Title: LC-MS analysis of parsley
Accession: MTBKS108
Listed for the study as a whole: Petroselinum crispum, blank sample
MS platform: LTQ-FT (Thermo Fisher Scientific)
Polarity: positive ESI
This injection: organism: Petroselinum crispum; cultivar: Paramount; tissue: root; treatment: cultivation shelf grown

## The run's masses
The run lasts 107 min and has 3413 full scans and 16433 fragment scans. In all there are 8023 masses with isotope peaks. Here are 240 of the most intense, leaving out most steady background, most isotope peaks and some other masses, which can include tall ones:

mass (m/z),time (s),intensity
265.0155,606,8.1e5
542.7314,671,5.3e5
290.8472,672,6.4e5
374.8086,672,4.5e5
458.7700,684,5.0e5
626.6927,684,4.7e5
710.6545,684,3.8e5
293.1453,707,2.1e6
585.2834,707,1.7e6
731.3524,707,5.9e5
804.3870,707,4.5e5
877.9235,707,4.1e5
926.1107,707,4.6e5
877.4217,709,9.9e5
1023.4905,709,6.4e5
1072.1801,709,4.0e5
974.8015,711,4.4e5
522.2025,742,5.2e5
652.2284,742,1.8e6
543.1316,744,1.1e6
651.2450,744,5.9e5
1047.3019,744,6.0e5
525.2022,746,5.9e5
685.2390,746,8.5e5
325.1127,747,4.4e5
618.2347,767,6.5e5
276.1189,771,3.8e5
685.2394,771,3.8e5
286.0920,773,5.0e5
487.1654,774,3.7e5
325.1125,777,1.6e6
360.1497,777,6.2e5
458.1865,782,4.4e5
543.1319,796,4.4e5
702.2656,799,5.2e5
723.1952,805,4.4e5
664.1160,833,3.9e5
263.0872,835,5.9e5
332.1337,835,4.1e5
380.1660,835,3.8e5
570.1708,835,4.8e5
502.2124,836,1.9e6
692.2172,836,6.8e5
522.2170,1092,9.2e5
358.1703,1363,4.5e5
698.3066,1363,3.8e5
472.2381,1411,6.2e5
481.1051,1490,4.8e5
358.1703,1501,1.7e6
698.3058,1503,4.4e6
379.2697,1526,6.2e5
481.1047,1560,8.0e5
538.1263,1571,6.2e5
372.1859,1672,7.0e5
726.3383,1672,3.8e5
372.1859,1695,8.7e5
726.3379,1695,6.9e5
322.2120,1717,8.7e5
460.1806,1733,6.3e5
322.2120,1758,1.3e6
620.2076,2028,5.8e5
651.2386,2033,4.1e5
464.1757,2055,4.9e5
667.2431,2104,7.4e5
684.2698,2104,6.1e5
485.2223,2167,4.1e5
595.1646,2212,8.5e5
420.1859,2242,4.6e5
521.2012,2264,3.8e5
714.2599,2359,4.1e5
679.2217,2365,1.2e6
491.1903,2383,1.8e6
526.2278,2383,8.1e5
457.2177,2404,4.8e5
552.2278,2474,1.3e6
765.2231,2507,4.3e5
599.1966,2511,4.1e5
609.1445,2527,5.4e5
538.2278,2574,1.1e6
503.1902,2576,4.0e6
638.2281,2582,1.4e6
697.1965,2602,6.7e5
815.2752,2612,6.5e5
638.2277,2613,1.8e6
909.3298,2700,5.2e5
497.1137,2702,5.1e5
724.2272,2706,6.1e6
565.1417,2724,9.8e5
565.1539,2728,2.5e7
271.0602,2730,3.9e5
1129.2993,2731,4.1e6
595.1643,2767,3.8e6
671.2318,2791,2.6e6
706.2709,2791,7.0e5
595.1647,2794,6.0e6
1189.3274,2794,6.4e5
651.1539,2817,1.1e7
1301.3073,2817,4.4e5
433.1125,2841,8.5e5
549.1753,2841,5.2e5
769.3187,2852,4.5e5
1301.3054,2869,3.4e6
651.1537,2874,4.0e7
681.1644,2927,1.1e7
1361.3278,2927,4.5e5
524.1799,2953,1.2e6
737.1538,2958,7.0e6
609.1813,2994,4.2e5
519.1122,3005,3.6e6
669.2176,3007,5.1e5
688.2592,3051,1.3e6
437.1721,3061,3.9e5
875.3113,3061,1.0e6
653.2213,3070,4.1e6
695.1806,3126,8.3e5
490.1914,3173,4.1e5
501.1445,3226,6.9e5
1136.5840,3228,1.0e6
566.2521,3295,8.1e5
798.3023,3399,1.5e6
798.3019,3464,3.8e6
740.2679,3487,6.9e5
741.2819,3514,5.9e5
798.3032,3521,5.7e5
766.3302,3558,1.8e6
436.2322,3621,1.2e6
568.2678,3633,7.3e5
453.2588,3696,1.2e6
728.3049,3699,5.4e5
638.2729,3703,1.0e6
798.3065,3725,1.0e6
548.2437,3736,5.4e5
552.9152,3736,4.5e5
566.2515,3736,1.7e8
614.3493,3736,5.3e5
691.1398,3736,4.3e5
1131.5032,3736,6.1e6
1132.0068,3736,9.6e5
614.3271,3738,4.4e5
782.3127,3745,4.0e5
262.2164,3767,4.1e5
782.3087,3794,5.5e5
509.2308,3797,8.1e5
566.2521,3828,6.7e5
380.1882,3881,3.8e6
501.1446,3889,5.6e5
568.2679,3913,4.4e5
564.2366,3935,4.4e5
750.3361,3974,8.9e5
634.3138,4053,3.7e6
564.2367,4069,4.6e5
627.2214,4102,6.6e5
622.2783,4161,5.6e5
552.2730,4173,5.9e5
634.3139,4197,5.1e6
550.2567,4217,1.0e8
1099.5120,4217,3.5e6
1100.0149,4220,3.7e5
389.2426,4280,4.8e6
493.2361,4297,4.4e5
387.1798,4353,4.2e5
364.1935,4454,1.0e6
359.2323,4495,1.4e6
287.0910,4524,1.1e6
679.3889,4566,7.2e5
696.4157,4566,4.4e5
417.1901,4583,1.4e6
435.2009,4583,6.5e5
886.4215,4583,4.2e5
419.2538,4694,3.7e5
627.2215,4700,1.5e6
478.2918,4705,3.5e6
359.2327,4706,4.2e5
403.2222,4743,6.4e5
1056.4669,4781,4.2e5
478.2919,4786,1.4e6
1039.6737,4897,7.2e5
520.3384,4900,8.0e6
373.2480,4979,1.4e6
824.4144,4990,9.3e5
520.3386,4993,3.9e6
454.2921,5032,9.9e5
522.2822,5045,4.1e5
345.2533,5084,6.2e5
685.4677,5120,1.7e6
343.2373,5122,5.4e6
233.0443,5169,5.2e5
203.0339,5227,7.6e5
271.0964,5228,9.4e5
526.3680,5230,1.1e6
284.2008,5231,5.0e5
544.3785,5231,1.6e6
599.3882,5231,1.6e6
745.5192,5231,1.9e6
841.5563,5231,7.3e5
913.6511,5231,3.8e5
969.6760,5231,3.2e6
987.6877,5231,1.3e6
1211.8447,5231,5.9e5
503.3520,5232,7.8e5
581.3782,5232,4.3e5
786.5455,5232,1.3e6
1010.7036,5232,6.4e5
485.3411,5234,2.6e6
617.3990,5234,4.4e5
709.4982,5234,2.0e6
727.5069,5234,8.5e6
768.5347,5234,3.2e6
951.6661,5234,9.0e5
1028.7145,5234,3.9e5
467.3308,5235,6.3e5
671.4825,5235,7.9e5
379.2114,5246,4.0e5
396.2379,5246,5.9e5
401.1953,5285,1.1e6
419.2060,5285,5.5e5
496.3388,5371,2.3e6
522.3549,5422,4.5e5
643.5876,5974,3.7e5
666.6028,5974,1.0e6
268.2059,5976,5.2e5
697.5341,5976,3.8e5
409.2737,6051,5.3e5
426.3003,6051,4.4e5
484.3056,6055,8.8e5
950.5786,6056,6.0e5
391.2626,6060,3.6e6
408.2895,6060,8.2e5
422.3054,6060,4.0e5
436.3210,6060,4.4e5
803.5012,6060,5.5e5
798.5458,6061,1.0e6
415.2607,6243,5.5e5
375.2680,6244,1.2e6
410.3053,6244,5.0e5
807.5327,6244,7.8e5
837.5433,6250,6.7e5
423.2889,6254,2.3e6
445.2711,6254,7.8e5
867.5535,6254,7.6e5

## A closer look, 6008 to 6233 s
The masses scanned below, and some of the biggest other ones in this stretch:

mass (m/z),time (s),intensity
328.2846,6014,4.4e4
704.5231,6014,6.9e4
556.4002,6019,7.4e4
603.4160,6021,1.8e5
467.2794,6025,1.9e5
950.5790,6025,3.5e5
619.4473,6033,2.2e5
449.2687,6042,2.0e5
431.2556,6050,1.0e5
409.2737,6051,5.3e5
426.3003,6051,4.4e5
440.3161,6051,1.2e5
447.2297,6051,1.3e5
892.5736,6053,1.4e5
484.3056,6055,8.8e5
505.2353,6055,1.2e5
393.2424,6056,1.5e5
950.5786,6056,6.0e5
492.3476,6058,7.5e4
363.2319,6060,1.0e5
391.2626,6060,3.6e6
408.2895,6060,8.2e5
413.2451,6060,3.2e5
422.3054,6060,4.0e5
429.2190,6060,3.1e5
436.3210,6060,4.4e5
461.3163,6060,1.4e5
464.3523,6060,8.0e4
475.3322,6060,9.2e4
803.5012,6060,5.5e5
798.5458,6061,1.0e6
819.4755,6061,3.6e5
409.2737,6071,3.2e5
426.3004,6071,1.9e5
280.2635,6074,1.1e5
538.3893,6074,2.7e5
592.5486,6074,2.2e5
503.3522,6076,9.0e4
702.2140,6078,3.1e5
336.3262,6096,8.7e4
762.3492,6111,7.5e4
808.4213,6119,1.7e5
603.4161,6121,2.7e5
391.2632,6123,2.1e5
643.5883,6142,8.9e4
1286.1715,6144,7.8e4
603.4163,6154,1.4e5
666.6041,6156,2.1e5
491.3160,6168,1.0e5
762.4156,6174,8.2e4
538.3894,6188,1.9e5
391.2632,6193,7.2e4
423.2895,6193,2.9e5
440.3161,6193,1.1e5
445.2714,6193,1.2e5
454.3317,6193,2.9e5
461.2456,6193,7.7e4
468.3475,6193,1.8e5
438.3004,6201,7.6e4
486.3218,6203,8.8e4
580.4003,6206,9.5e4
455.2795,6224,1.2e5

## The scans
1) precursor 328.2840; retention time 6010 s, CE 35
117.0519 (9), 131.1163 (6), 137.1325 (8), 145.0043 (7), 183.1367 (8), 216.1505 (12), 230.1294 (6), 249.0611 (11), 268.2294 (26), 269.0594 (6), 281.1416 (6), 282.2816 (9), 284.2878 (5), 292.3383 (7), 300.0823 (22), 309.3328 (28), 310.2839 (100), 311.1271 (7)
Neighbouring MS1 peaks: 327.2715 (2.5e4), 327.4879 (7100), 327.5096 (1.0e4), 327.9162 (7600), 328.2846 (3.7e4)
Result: Ion formula probably C19H38NO3+. This scan alone may not settle the call. Much of the strong signal is not assigned to this ion.

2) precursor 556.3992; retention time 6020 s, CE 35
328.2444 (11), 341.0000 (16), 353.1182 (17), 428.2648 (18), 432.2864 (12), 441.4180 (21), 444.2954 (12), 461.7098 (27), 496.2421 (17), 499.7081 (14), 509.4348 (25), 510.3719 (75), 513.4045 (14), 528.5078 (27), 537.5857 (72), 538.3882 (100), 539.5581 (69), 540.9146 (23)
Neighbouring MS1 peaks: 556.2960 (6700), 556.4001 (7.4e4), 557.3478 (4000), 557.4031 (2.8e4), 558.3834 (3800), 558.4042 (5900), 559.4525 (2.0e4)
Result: Ion formula probably C34H54NO5+. Much of the strong signal is not assigned to this ion.

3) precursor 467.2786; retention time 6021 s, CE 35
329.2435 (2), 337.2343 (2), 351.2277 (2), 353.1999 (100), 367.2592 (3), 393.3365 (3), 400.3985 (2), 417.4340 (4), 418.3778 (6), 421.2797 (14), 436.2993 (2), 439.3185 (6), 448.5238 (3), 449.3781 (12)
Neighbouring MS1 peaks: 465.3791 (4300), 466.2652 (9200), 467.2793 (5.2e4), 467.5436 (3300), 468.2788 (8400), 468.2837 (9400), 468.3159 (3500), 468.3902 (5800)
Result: Tentative formulas, best first: C23H40N4O4P+, score 0.36.

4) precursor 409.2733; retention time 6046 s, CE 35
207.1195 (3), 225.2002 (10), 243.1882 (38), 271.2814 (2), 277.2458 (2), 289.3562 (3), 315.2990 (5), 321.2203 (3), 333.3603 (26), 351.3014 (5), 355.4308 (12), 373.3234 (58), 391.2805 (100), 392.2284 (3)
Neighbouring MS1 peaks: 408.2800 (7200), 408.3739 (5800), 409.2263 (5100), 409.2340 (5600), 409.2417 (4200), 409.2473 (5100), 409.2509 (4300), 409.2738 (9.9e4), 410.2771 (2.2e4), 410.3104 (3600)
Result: Ion formula probably C27H37O3+. This scan alone may not settle the call. Much of the strong signal is not assigned to this ion.

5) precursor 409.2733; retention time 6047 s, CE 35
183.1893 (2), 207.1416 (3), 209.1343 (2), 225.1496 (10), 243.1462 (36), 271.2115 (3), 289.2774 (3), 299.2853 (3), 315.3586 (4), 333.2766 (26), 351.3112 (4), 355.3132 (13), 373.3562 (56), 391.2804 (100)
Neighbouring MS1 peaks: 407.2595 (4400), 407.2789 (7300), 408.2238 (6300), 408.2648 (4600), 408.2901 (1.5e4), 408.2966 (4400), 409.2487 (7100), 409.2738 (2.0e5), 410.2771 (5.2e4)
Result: Ion formula probably C27H37O3+. This scan alone may not settle the call. Much of the strong signal is not assigned to this ion.

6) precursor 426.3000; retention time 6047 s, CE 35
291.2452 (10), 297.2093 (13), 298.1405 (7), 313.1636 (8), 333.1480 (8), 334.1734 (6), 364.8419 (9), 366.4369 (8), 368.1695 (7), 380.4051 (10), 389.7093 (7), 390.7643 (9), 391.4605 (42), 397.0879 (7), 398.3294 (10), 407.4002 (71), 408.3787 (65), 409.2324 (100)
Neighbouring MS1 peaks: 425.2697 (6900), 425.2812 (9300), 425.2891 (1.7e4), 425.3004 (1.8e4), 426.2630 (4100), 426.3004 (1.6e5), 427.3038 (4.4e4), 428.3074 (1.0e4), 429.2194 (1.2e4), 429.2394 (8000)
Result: Ion formula probably C27H40NO3+. Much of the strong signal is not assigned to this ion.

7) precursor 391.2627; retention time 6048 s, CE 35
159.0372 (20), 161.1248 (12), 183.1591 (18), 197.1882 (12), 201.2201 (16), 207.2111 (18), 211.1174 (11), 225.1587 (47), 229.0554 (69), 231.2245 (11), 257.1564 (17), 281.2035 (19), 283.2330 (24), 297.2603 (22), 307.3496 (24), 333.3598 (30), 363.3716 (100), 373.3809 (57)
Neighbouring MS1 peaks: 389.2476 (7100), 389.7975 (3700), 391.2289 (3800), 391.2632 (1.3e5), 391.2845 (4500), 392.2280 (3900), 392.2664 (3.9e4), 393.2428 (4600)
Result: Ion formula probably C27H35O2+. Another ion of the same compound would help confirm this. Much of the strong signal is not assigned to this ion.

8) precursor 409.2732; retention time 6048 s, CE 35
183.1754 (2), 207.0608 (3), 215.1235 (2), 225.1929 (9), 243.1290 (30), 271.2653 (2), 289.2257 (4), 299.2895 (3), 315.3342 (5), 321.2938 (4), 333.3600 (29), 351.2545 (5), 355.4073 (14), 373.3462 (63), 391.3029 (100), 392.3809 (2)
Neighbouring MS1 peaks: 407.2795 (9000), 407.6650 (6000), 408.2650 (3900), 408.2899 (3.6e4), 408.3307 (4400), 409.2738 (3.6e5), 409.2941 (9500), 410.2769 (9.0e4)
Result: Ion formula probably C27H37O3+. This scan alone may not settle the call. Much of the strong signal is not assigned to this ion.

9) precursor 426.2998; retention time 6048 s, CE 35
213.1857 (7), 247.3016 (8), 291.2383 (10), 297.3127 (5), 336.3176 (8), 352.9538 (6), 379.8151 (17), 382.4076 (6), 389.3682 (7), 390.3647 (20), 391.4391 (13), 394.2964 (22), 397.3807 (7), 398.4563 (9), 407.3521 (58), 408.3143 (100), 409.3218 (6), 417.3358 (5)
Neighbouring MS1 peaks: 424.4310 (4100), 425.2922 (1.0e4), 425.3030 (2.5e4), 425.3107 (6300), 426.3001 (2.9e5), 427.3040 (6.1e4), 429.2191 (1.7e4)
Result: Ion formula probably C27H40NO3+. Another ion of the same compound would help confirm this. Much of the strong signal is not assigned to this ion.

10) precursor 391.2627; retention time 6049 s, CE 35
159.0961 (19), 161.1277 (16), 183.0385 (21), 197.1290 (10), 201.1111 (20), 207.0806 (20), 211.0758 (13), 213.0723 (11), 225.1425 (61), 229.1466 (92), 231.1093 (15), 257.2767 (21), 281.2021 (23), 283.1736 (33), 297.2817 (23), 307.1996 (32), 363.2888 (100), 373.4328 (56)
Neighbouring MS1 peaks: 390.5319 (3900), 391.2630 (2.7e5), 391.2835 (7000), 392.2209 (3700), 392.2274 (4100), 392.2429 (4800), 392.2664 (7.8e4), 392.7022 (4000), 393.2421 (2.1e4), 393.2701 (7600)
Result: Ion formula probably C27H35O2+. Another ion of the same compound would help confirm this. Much of the strong signal is not assigned to this ion.

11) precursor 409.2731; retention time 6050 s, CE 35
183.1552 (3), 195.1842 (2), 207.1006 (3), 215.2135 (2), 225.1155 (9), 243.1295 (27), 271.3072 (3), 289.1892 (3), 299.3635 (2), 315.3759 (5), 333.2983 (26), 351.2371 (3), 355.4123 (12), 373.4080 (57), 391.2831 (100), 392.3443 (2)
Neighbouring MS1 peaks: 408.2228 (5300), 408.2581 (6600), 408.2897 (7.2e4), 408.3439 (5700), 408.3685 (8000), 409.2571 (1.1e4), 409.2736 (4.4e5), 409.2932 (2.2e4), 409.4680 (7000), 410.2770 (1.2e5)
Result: Ion formula probably C27H37O3+. This scan alone may not settle the call. Much of the strong signal is not assigned to this ion.

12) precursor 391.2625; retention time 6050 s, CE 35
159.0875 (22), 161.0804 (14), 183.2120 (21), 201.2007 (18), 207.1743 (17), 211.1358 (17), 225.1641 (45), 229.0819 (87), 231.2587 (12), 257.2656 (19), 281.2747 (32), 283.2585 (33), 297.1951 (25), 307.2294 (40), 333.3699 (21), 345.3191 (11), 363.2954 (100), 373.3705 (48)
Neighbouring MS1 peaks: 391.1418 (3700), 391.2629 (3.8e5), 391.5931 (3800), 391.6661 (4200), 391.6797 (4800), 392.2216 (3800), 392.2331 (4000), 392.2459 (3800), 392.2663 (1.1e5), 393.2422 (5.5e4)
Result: Ion formula probably C27H35O2+. Another ion of the same compound would help confirm this. Much of the strong signal is not assigned to this ion.

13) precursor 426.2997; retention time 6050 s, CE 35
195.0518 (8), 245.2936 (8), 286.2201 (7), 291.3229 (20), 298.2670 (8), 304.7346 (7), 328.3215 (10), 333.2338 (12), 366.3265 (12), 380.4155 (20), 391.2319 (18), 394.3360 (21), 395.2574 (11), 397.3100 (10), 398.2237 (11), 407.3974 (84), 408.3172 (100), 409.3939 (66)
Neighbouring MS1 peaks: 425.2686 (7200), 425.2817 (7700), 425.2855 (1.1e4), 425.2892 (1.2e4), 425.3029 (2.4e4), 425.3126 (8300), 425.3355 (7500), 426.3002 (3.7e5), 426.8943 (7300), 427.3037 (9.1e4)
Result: Ion formula probably C27H40NO3+. Much of the strong signal is not assigned to this ion.

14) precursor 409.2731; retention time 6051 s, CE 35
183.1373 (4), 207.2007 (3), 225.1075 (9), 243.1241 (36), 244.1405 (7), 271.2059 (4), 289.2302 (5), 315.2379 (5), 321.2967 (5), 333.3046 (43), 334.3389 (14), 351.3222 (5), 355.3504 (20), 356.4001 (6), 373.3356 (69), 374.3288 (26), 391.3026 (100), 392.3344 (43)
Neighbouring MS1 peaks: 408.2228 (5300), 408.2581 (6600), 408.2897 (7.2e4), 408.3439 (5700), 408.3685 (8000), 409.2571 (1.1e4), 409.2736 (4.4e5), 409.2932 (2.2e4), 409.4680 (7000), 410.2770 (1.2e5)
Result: Ion formula probably C27H37O3+. This scan alone may not settle the call. Much of the strong signal is not assigned to this ion.

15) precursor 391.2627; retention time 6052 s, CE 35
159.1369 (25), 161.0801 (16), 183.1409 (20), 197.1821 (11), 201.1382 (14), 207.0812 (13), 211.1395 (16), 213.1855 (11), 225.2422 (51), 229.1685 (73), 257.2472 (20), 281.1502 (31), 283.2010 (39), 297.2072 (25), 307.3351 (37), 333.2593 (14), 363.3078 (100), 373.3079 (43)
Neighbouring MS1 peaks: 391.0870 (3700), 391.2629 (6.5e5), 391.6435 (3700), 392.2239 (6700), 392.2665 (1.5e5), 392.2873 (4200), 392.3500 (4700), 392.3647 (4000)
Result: Ion formula probably C27H35O2+. Another ion of the same compound would help confirm this. Much of the strong signal is not assigned to this ion.

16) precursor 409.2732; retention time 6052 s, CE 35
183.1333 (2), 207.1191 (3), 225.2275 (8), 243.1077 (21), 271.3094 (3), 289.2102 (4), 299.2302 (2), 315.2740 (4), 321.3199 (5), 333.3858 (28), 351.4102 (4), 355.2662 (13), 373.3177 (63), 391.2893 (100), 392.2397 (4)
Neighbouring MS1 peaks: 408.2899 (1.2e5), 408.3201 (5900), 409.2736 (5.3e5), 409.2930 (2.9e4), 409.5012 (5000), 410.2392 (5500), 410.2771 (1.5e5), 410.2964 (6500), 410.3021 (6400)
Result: Ion formula probably C27H37O3+. This scan alone may not settle the call. Much of the strong signal is not assigned to this ion.

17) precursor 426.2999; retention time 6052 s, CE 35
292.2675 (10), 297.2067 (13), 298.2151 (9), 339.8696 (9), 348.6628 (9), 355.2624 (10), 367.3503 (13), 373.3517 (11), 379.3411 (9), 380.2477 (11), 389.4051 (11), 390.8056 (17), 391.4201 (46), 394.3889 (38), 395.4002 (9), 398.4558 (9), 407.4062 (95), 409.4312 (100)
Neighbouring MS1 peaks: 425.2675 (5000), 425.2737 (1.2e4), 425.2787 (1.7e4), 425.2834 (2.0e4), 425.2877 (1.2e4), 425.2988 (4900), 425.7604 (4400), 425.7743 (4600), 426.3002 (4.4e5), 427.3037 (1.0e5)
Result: Ion formula probably C27H40NO3+. Another ion of the same compound would help confirm this. Much of the strong signal is not assigned to this ion.

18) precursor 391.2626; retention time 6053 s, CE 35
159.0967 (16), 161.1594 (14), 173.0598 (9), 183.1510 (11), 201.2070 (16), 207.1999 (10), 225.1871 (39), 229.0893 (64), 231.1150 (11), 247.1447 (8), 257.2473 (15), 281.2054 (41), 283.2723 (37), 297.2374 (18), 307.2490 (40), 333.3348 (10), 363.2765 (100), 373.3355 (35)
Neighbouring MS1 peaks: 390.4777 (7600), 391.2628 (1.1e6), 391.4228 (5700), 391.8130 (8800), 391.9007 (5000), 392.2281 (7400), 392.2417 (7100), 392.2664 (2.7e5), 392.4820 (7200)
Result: Ion formula probably C27H35O2+. Another ion of the same compound would help confirm this. Much of the strong signal is not assigned to this ion.

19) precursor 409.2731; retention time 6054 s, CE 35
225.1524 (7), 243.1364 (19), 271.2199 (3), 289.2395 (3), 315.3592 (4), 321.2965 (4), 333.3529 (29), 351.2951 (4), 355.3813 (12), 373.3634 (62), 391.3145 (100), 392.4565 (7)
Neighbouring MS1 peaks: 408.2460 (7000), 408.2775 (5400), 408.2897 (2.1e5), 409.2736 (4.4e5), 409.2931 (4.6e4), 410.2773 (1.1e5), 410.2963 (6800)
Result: Ion formula probably C27H37O3+. This scan alone may not settle the call. Much of the strong signal is not assigned to this ion.

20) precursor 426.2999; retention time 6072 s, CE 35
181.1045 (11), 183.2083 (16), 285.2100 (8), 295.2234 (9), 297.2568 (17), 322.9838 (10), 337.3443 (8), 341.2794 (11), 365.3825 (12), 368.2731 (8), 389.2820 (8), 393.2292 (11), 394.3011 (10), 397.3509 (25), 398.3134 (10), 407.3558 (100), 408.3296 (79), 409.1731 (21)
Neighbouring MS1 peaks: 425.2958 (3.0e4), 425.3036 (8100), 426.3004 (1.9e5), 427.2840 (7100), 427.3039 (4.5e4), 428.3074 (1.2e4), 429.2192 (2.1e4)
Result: Ion formula probably C27H40NO3+. Another ion of the same compound would help confirm this. Much of the strong signal is not assigned to this ion.

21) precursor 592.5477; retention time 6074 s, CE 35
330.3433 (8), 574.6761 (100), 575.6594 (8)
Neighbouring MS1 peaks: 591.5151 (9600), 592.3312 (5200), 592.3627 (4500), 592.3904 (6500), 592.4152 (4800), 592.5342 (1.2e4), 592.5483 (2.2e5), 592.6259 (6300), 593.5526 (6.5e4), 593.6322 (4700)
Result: Likely inorganic or metal-containing ion. This scan alone may not settle the call.

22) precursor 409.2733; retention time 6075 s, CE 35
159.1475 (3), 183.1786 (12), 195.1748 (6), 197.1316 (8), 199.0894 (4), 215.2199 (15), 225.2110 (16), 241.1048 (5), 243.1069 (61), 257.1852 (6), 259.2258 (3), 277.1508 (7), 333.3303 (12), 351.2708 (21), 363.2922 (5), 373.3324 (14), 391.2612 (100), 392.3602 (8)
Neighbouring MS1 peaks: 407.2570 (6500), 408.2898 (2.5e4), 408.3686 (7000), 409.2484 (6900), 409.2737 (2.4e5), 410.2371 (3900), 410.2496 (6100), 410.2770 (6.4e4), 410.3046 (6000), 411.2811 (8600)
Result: Ion formula probably C27H37O3+. Much of the strong signal is not assigned to this ion.

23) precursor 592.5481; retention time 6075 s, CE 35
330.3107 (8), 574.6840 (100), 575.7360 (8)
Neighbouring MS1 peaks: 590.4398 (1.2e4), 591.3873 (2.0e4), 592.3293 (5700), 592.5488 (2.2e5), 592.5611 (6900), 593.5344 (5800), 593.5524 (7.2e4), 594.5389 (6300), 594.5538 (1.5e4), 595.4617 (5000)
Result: Likely inorganic or metal-containing ion.

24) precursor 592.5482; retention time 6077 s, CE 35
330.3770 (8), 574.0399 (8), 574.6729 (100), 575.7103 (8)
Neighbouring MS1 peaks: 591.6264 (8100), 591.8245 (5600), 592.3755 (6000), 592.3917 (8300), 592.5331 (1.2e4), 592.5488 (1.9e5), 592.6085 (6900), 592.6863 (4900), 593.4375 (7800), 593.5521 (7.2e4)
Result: Likely inorganic or metal-containing ion. This scan alone may not settle the call.

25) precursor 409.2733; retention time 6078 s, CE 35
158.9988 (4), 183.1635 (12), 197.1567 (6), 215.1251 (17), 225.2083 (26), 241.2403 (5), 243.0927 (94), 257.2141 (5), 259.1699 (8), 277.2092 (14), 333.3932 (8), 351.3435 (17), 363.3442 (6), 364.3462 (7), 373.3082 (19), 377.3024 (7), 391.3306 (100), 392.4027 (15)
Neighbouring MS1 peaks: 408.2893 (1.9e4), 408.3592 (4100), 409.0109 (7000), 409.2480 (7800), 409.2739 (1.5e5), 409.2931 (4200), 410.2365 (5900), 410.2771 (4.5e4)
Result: Ion formula probably C27H37O3+. This scan alone may not settle the call. Much of the strong signal is not assigned to this ion.

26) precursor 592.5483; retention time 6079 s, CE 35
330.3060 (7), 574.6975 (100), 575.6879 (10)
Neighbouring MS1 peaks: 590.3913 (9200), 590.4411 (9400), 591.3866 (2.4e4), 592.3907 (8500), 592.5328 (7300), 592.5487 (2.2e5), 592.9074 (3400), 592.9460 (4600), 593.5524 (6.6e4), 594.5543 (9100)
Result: Likely inorganic or metal-containing ion. This scan alone may not settle the call.

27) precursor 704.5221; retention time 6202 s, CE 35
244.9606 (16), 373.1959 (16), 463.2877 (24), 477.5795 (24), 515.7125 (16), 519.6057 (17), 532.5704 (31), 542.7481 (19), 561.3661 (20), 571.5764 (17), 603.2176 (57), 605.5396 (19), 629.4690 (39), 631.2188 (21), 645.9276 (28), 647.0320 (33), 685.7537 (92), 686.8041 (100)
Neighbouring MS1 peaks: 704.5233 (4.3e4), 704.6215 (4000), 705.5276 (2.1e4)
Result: Ion formula probably C38H75NO8P+.

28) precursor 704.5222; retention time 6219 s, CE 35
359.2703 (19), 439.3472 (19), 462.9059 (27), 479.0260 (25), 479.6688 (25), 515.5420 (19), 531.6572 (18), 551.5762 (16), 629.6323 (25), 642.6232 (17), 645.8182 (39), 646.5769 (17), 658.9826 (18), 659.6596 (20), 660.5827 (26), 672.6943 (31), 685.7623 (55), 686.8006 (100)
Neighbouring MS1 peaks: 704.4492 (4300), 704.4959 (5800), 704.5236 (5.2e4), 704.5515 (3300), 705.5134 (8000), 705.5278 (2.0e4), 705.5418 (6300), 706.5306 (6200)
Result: Ion formula probably C38H75NO8P+.

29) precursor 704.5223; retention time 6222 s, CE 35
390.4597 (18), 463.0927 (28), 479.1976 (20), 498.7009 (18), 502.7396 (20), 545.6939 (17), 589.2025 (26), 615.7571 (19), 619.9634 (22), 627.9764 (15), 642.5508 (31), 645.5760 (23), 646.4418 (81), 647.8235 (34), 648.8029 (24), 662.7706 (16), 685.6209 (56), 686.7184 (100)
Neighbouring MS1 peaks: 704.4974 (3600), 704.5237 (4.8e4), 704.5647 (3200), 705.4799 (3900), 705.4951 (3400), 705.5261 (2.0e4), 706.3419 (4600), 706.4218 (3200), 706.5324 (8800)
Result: Ion formula probably C38H75NO8P+.

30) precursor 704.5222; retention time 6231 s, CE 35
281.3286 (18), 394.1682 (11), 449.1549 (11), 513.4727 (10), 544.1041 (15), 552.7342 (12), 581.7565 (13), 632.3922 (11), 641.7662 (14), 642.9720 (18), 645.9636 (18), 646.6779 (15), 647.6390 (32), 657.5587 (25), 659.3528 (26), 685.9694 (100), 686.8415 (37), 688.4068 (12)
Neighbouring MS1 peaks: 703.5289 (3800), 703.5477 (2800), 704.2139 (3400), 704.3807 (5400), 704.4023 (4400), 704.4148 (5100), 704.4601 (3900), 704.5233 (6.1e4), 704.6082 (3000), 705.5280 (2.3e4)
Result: Ion formula probably C38H75NO8P+.

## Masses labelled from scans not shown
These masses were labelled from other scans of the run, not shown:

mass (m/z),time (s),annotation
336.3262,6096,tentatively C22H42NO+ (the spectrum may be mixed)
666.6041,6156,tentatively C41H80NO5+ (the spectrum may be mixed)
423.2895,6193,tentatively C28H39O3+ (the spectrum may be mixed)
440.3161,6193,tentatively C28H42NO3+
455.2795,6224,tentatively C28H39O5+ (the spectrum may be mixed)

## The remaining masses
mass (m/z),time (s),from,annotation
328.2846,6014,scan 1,tentatively C19H38NO3+ (the spectrum may be mixed)
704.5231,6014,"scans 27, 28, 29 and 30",tentatively C38H75NO8P+
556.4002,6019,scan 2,tentatively C34H54NO5+ (the spectrum may be mixed)
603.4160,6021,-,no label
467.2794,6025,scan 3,no label
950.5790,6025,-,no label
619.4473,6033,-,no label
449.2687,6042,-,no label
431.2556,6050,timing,probably [M+Na]+ of the molecule that gives 409.2737 (tentatively C27H36O3)
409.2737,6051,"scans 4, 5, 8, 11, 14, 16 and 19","tentatively C27H37O3+ (the spectrum may be mixed), which with 431.2556 and 447.2297 fits [M+H]+ of C27H36O3"
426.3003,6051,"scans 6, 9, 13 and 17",tentatively C27H40NO3+ (the spectrum may be mixed)
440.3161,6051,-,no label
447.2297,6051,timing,probably [M+K]+ of the molecule that gives 409.2737 (tentatively C27H36O3)
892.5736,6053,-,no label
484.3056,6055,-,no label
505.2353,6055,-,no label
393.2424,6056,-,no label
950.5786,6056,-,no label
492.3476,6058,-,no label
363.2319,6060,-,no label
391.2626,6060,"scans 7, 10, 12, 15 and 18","tentatively C27H35O2+ (the spectrum may be mixed), which with 413.2451, 408.2895, 429.2190, 803.5012, 798.5458 and 819.4755 fits [M+H]+ of C27H34O2"
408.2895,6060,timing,probably [M+NH4]+ of the molecule that gives 391.2626 (tentatively C27H34O2)
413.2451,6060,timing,probably [M+Na]+ of the molecule that gives 391.2626 (tentatively C27H34O2)
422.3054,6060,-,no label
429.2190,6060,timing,probably [M+K]+ of the molecule that gives 391.2626 (tentatively C27H34O2)
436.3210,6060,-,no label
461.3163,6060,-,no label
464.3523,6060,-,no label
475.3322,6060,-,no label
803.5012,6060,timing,probably [2M+Na]+ of the molecule that gives 391.2626 (tentatively C27H34O2)
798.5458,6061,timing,probably [2M+NH4]+ of the molecule that gives 391.2626 (tentatively C27H34O2)
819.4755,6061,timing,probably [2M+K]+ of the molecule that gives 391.2626 (tentatively C27H34O2)
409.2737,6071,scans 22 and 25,tentatively C27H37O3+ (the spectrum may be mixed)
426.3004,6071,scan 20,tentatively C27H40NO3+ (the spectrum may be mixed)
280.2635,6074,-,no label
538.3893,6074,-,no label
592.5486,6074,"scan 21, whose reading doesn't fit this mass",no label
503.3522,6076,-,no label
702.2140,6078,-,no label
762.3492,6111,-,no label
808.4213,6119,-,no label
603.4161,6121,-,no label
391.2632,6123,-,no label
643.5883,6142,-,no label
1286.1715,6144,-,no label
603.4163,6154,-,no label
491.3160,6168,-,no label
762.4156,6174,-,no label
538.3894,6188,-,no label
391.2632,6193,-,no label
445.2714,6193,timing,probably [M+Na]+ of the molecule that gives 423.2895 (tentatively C28H38O3)
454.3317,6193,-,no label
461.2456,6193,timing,probably [M+K]+ of the molecule that gives 423.2895 (tentatively C28H38O3)
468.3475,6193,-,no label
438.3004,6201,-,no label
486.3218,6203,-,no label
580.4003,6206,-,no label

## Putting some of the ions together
- At 6051 s, 3 masses probably come from one molecule, C27H36O3: 409.2737 [M+H]+, 431.2556 [M+Na]+ and 447.2297 [M+K]+.
- At 6060 s, 7 masses probably come from one molecule, C27H34O2: 391.2626 [M+H]+, 413.2451 [M+Na]+, 408.2895 [M+NH4]+, 429.2190 [M+K]+, 803.5012 [2M+Na]+, 798.5458 [2M+NH4]+ and 819.4755 [2M+K]+.
- At 6193 s, 3 masses probably come from one molecule, C28H38O3: 423.2895 [M+H]+, 445.2714 [M+Na]+ and 461.2456 [M+K]+.